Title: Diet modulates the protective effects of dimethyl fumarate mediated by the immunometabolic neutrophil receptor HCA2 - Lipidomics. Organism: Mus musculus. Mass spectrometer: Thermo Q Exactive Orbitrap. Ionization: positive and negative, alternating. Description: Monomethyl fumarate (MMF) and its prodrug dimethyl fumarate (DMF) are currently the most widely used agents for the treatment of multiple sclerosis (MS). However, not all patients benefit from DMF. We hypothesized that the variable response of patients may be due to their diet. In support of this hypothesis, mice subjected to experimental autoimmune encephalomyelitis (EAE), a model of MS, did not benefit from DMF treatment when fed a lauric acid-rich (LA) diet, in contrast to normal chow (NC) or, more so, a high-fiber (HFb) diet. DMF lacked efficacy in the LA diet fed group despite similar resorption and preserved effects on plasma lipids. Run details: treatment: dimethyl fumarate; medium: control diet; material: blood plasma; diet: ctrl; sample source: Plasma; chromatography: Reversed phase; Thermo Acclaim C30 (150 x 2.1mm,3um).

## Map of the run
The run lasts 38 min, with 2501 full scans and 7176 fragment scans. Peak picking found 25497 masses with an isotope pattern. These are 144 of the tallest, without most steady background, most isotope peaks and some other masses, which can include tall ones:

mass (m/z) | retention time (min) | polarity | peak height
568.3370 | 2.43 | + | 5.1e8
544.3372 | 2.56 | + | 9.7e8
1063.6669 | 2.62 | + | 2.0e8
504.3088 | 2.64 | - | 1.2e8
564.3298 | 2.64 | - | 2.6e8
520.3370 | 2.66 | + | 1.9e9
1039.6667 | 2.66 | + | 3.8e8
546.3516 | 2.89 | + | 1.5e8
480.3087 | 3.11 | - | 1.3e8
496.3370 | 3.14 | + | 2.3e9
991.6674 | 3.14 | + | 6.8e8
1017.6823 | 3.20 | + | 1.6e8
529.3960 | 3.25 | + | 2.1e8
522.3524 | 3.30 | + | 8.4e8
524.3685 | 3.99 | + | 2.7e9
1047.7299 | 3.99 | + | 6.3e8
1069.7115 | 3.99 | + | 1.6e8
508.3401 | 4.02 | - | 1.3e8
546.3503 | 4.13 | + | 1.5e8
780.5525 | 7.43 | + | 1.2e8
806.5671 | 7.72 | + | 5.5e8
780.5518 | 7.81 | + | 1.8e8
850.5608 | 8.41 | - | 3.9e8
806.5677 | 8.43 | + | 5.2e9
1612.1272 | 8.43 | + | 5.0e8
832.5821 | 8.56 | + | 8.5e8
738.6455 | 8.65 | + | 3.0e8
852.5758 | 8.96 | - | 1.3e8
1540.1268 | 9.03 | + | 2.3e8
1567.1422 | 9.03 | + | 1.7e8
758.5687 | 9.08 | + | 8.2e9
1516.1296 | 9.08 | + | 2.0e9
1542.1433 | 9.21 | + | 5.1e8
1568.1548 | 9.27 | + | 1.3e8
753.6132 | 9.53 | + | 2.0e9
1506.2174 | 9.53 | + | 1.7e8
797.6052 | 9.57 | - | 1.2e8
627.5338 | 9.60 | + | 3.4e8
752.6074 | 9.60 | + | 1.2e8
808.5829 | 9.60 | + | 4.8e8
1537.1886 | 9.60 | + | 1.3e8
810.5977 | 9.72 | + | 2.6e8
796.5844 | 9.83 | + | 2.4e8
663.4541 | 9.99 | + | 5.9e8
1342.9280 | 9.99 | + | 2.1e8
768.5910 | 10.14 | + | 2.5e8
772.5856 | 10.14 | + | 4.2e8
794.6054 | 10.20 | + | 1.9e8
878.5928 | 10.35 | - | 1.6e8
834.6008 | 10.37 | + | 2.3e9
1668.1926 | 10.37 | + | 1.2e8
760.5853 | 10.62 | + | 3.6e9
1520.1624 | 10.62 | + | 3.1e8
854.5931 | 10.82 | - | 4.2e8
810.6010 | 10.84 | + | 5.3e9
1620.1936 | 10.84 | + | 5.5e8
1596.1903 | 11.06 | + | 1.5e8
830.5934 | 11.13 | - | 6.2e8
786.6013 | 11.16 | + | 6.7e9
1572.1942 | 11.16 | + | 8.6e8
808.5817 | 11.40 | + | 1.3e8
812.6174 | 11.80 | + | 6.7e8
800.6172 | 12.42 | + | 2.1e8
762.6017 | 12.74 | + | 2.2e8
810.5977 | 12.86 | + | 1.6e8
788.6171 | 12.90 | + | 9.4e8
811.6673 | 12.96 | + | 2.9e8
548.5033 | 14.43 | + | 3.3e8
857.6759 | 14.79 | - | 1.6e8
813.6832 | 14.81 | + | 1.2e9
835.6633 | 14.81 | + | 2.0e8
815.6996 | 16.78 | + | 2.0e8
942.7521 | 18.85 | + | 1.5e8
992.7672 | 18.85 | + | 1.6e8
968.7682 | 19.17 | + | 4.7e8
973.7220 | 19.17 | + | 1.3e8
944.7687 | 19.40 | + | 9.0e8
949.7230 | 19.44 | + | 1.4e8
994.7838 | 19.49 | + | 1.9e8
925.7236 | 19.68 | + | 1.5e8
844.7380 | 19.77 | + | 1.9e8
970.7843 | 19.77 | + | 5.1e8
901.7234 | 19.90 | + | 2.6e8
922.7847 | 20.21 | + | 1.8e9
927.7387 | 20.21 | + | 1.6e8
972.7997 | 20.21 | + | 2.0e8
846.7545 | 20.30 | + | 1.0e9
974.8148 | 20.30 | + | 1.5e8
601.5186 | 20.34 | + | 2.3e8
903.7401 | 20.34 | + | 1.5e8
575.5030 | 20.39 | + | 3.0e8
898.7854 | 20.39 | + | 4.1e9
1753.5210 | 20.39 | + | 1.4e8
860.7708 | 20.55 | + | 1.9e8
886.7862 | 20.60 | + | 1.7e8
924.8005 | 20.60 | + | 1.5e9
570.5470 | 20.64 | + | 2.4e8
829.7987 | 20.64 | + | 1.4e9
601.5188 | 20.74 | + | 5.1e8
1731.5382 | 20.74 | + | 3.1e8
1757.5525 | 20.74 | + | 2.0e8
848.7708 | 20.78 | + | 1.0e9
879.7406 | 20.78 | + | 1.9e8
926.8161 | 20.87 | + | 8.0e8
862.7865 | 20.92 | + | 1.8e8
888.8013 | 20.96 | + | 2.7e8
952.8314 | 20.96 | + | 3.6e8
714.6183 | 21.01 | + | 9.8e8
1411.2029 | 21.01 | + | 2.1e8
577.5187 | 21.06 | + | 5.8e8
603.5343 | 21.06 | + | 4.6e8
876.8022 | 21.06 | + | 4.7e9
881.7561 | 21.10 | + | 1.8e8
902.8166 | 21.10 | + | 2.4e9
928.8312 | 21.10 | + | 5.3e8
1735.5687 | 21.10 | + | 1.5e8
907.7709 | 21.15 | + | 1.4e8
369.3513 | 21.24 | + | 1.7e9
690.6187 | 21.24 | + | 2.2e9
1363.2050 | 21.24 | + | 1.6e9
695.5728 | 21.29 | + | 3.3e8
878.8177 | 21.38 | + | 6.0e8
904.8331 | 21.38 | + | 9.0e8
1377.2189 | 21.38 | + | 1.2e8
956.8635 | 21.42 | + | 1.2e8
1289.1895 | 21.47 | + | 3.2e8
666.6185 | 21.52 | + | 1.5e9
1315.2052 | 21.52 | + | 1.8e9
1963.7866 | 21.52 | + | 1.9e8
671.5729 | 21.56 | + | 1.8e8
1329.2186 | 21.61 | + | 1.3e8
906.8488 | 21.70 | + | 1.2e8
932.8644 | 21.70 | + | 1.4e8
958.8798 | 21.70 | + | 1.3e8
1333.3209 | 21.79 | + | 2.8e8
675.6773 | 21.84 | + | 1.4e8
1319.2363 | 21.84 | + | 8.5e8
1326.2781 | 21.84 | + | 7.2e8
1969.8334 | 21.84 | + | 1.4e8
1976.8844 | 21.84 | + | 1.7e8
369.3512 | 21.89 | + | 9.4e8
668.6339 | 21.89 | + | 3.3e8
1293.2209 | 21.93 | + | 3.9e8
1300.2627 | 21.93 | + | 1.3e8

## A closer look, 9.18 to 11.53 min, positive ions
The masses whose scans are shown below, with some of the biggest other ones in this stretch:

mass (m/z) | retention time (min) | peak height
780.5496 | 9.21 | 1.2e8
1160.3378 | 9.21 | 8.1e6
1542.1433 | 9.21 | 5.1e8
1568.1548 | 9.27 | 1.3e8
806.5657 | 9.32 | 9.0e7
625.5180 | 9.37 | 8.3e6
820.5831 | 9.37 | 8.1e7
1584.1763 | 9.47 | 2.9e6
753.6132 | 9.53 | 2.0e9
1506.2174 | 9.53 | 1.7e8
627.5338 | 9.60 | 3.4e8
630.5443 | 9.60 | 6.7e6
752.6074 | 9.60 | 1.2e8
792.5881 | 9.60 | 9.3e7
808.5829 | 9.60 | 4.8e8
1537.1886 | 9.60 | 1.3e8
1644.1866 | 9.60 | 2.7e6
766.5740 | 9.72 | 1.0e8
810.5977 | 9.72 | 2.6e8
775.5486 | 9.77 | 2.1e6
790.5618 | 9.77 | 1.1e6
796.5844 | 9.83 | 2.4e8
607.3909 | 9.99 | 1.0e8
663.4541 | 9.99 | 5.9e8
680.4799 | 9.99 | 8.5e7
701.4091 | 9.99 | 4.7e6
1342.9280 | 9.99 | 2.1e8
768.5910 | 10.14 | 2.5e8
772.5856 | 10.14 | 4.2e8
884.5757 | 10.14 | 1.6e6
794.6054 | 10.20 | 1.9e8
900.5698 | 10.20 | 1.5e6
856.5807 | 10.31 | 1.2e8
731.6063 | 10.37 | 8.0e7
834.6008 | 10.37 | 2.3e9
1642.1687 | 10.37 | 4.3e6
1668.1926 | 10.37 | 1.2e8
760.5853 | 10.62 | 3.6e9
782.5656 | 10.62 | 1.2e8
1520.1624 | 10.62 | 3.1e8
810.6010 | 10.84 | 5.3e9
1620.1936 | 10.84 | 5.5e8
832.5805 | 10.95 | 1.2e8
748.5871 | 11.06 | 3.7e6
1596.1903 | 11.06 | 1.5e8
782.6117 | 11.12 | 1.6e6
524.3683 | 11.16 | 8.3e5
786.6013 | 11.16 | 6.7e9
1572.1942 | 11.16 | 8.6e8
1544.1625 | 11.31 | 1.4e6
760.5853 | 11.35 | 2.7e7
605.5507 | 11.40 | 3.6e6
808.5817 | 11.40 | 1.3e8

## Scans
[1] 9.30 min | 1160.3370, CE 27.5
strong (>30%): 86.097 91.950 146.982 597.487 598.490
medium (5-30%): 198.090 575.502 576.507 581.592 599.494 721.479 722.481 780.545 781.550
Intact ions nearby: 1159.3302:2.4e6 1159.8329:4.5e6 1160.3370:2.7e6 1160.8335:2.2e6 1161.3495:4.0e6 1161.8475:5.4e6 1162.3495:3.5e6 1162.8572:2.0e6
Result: By mass alone: 86.097 C5H12N+. Possible markers: 86.097 (leucine or isoleucine immonium).

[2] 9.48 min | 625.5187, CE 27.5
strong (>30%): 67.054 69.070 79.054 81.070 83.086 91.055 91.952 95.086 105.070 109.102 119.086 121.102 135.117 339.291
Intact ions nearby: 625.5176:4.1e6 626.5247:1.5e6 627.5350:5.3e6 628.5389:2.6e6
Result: Ion C41H69O4+, likely [M+H-H2O]+ of C41H70O5; structure open. Class: Glycerolipids.
Assigned peaks: 339.291 C21H39O3+; 135.117 C10H15+; 121.102 C9H13+; 119.086 C9H11+; 109.102 C8H13+; 105.070 C8H9+; 95.086 C7H11+; 91.055 C7H7+; 83.086 C6H11+; 81.070 C6H9+; 79.054 C6H7+; 69.070 C5H9+; 67.054 C5H7+

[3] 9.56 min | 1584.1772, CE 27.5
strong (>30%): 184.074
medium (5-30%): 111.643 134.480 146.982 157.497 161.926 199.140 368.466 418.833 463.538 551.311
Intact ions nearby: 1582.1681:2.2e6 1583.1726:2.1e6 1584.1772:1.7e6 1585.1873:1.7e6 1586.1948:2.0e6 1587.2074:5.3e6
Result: Likely the lipid PC O-38:6 (C46H82NO7P, [2M+H]+). Another ion of the same compound would help confirm this.
Assigned peaks: 184.074 C5H15NO4P+

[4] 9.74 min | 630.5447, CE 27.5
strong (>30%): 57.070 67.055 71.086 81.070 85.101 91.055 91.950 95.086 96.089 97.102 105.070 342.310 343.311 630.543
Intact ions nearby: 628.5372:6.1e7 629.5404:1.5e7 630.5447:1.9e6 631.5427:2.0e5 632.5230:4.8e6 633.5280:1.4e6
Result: By mass alone: 105.070 C8H9+, 97.102 C7H13+, 95.086 C7H11+, 91.055 C7H7+, 85.101 C6H13+, 81.070 C6H9+, 71.086 C5H11+, 67.055 C5H7+, 57.070 C4H9+. Possible markers: 91.055 (benzyl or tropylium).

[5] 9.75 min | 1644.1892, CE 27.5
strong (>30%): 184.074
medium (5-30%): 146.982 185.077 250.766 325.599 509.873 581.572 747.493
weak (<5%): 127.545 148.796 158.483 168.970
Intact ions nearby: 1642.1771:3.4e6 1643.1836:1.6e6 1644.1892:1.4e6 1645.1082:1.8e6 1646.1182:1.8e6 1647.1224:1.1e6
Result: Ion formula probably C94H169N2O16P2+.
Assigned peaks: 184.074 C5H15NO4P+

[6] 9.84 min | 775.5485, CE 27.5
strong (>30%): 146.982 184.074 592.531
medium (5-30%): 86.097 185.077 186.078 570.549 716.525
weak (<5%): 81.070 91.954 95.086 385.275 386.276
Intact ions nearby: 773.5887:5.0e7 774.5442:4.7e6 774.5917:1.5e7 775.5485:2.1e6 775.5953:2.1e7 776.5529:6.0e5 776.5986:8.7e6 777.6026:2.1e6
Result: Composition C45H77NO7P+; not identified further. Class: Glycerophospholipids. What was isolated is the M+1 isotope of that ion. The spectrum may be mixed.

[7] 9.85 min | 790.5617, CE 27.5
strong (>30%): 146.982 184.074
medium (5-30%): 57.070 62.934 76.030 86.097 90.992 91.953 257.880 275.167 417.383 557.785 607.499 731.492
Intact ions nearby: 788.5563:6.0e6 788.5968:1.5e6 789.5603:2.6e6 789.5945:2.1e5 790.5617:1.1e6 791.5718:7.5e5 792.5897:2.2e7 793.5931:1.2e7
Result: Ion formula probably C44H80NNaO7P+. Class: Glycerophospholipids. What was isolated is the M+2 isotope of that ion.

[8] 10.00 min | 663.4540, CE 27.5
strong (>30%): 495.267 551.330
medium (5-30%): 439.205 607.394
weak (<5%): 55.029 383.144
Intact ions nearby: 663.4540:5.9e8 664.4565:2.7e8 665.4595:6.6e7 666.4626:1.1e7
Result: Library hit: Tris(2,4-di-tert-butylphenyl)phosphate; C42H63O4P; [M+H]+; CC(C)(C)c1ccc(OP(=O)(Oc2ccc(C(C)(C)C)cc2C(C)(C)C)Oc2ccc(C(C)(C)C)cc2C(C)(C)C)c(C(C)(C)C)c1. Regioisomers cannot be ruled out by MS2. Class: Organic phosphoric acids and derivatives.
Assigned peaks: 607.394 C38H56O4P+ (C4H8 lost); 551.330 C34H48O4P+; 495.267 C30H40O4P+; 439.205 C26H32O4P+; 383.144 C22H24O4P+

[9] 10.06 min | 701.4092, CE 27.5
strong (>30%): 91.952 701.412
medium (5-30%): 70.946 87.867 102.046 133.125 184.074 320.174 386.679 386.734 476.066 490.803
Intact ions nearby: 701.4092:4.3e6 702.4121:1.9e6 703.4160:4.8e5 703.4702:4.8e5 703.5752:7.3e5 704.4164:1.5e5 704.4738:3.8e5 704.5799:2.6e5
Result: Appears at about the same time as scan 8, and together they fit one molecule, C42H63O4P, as [M+H]+ there and [M+K]+ here. That would make the ion C42H63KO4P+.

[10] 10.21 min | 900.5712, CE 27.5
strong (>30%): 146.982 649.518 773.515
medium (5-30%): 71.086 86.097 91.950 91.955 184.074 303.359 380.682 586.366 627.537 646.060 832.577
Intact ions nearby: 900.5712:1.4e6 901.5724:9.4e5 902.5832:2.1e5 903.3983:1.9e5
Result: By mass alone: 86.097 C5H12N+, 71.086 C5H11+.

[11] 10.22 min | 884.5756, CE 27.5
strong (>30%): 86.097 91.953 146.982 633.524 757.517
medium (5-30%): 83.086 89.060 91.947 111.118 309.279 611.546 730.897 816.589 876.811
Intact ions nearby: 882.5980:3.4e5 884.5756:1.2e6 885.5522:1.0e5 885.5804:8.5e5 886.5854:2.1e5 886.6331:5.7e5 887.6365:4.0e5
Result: By mass alone: 111.118 C8H15+, 89.060 C4H9O2+, 86.097 C5H12N+, 83.086 C6H11+. Possible markers: 86.097 (leucine or isoleucine immonium).

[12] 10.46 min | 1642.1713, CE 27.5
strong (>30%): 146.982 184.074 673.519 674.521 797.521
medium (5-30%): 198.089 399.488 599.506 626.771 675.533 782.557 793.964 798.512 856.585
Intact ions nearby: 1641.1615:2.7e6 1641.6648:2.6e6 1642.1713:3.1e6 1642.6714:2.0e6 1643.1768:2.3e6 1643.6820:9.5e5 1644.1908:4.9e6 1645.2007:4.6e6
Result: Composition C92H168N2NaO16P2+; not identified further. Another ion of the same compound would help confirm this. Some main peaks are unassigned, so the spectrum may be mixed.

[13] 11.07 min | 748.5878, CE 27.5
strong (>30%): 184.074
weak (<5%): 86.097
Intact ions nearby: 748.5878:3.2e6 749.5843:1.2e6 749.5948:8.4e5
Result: Ion formula probably C41H83NO8P+.
Assigned peaks: 184.074 C5H15NO4P+

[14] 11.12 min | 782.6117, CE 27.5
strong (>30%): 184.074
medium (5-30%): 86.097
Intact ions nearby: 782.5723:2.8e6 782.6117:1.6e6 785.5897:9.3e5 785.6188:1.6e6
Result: Ion formula probably C45H85NO7P+. The spectrum may be mixed.
Assigned peaks: 184.074 C5H15NO4P+; 86.097 C5H12N+

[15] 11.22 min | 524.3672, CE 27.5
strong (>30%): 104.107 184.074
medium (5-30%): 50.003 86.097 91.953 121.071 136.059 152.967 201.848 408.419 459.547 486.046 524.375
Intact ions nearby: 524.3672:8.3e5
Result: Composition C26H55NO7P+; not identified further. Class: Glycerophospholipids.
Assigned peaks: 524.375 C26H55NO7P+ (precursor); 184.074 C5H15NO4P+; 104.107 C5H14NO+; 86.097 C5H12N+; 50.003 C3N+

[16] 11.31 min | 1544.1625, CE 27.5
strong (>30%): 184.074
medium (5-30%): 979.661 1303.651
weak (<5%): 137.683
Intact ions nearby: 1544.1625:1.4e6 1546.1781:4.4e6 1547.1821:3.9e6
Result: Ion formula probably C86H165N2O16P2+.
Assigned peaks: 184.074 C5H15NO4P+

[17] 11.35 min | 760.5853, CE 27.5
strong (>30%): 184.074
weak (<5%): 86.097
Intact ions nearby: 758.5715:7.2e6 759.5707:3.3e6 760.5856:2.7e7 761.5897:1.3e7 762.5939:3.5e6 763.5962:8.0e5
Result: Ion C42H83NO8P+, likely [M+H]+ of C42H82NO8P; structure open. Class: Glycerophospholipids.
Assigned peaks: 184.074 C5H15NO4P+

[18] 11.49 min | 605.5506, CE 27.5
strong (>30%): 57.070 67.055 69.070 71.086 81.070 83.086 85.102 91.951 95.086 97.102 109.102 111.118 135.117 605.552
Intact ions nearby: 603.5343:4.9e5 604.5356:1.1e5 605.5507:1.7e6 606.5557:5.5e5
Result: Ion C39H73O4+, likely [M+H-H2O]+ of C39H74O5; structure open. Class: Glycerolipids. This scan alone may not settle the call.
Assigned peaks: 605.552 C39H73O4+ (precursor); 135.117 C10H15+; 111.118 C8H15+; 109.102 C8H13+; 97.102 C7H13+; 95.086 C7H11+; 85.102 C6H13+; 83.086 C6H11+; 81.070 C6H9+; 71.086 C5H11+; 69.070 C5H9+; 67.055 C5H7+; 57.070 C4H9+

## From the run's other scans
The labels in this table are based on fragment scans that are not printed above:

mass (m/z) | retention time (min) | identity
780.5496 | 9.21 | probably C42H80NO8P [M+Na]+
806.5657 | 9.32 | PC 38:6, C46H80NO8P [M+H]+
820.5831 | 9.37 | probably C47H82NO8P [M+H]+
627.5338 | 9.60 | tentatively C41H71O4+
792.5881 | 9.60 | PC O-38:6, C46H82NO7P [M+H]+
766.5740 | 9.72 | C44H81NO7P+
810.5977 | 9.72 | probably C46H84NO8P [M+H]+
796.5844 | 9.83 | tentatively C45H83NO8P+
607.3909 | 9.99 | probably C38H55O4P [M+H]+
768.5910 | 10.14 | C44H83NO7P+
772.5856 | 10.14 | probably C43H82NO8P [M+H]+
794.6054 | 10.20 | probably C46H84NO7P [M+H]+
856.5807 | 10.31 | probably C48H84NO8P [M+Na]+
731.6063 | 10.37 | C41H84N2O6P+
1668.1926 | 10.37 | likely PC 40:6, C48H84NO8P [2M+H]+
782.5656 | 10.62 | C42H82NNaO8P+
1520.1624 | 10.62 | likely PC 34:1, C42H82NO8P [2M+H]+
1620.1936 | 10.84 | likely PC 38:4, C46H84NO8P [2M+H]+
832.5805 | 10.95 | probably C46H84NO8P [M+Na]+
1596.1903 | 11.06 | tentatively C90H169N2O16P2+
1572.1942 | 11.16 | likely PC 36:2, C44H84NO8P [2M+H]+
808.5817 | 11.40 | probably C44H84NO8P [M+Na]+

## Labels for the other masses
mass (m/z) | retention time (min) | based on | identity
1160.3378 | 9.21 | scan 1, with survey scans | probably an isotope peak of 1159.3309
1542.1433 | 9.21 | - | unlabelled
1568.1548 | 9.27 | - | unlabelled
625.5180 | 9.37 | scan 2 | probably C41H70O5 [M+H-H2O]+
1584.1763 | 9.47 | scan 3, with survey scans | probably an isotope peak of 1583.1708, and not the ion that its scan alone suggests
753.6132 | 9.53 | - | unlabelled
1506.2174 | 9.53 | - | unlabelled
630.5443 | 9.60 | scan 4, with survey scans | probably an isotope peak of 627.5338
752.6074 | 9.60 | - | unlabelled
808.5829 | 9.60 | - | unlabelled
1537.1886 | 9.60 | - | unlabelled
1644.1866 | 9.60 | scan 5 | tentatively C94H169N2O16P2+
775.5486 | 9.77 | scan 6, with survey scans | probably an isotope peak of 774.5438
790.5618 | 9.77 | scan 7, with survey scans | probably an isotope peak of 788.5558
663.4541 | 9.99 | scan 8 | putatively Tris(2,4-di-tert-butylphenyl)phosphate, C42H63O4P [M+H]+, usually a lab contaminant
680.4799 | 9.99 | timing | probably [M+NH4]+ of the molecule that gives 663.4541 (putatively Tris(2,4-di-tert-butylphenyl)phosphate), usually a lab contaminant
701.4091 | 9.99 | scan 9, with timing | probably [M+K]+ of the molecule that gives 663.4541 (putatively Tris(2,4-di-tert-butylphenyl)phosphate), usually a lab contaminant
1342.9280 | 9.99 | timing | probably [2M+NH4]+ of the molecule that gives 663.4541 (putatively Tris(2,4-di-tert-butylphenyl)phosphate), usually a lab contaminant
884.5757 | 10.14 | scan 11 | unlabelled
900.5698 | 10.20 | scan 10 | unlabelled
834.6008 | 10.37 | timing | probably [M+H]+ of the molecule that gives 1668.1926 (likely PC 40:6)
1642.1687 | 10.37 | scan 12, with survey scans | probably an isotope peak of 1640.1627, and not the ion that its scan alone suggests
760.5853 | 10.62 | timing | probably [M+H]+ of the molecule that gives 1520.1624 (likely PC 34:1)
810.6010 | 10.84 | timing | probably [M+H]+ of the molecule that gives 1620.1936 (likely PC 38:4)
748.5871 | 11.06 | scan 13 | tentatively C41H83NO8P+
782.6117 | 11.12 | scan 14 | tentatively C45H85NO7P+ (the spectrum may be mixed)
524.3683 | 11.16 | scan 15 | C26H55NO7P+
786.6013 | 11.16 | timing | probably [M+H]+ of the molecule that gives 1572.1942 (likely PC 36:2)
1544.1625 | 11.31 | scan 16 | tentatively C86H165N2O16P2+
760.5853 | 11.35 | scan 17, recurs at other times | probably C42H82NO8P [M+H]+ (perhaps background, or a peak's tail)
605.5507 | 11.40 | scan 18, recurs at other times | probably C39H74O5 [M+H-H2O]+ (perhaps background, or a peak's tail)

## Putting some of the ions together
- At 9.99 min, 4 masses probably come from one molecule, putatively Tris(2,4-di-tert-butylphenyl)phosphate (C42H63O4P), usually a lab contaminant: 663.4541 [M+H]+, 680.4799 [M+NH4]+, 701.4091 [M+K]+ and 1342.9280 [2M+NH4]+.
- At 10.37 min, 2 masses probably come from one molecule, likely PC 40:6 (C48H84NO8P): 1668.1926 [2M+H]+ and 834.6008 [M+H]+.
- At 10.62 min, 2 masses probably come from one molecule, likely PC 34:1 (C42H82NO8P): 1520.1624 [2M+H]+ and 760.5853 [M+H]+.
- At 10.84 min, 2 masses probably come from one molecule, likely PC 38:4 (C46H84NO8P): 1620.1936 [2M+H]+ and 810.6010 [M+H]+.
- At 11.16 min, 2 masses probably come from one molecule, likely PC 36:2 (C44H84NO8P): 1572.1942 [2M+H]+ and 786.6013 [M+H]+.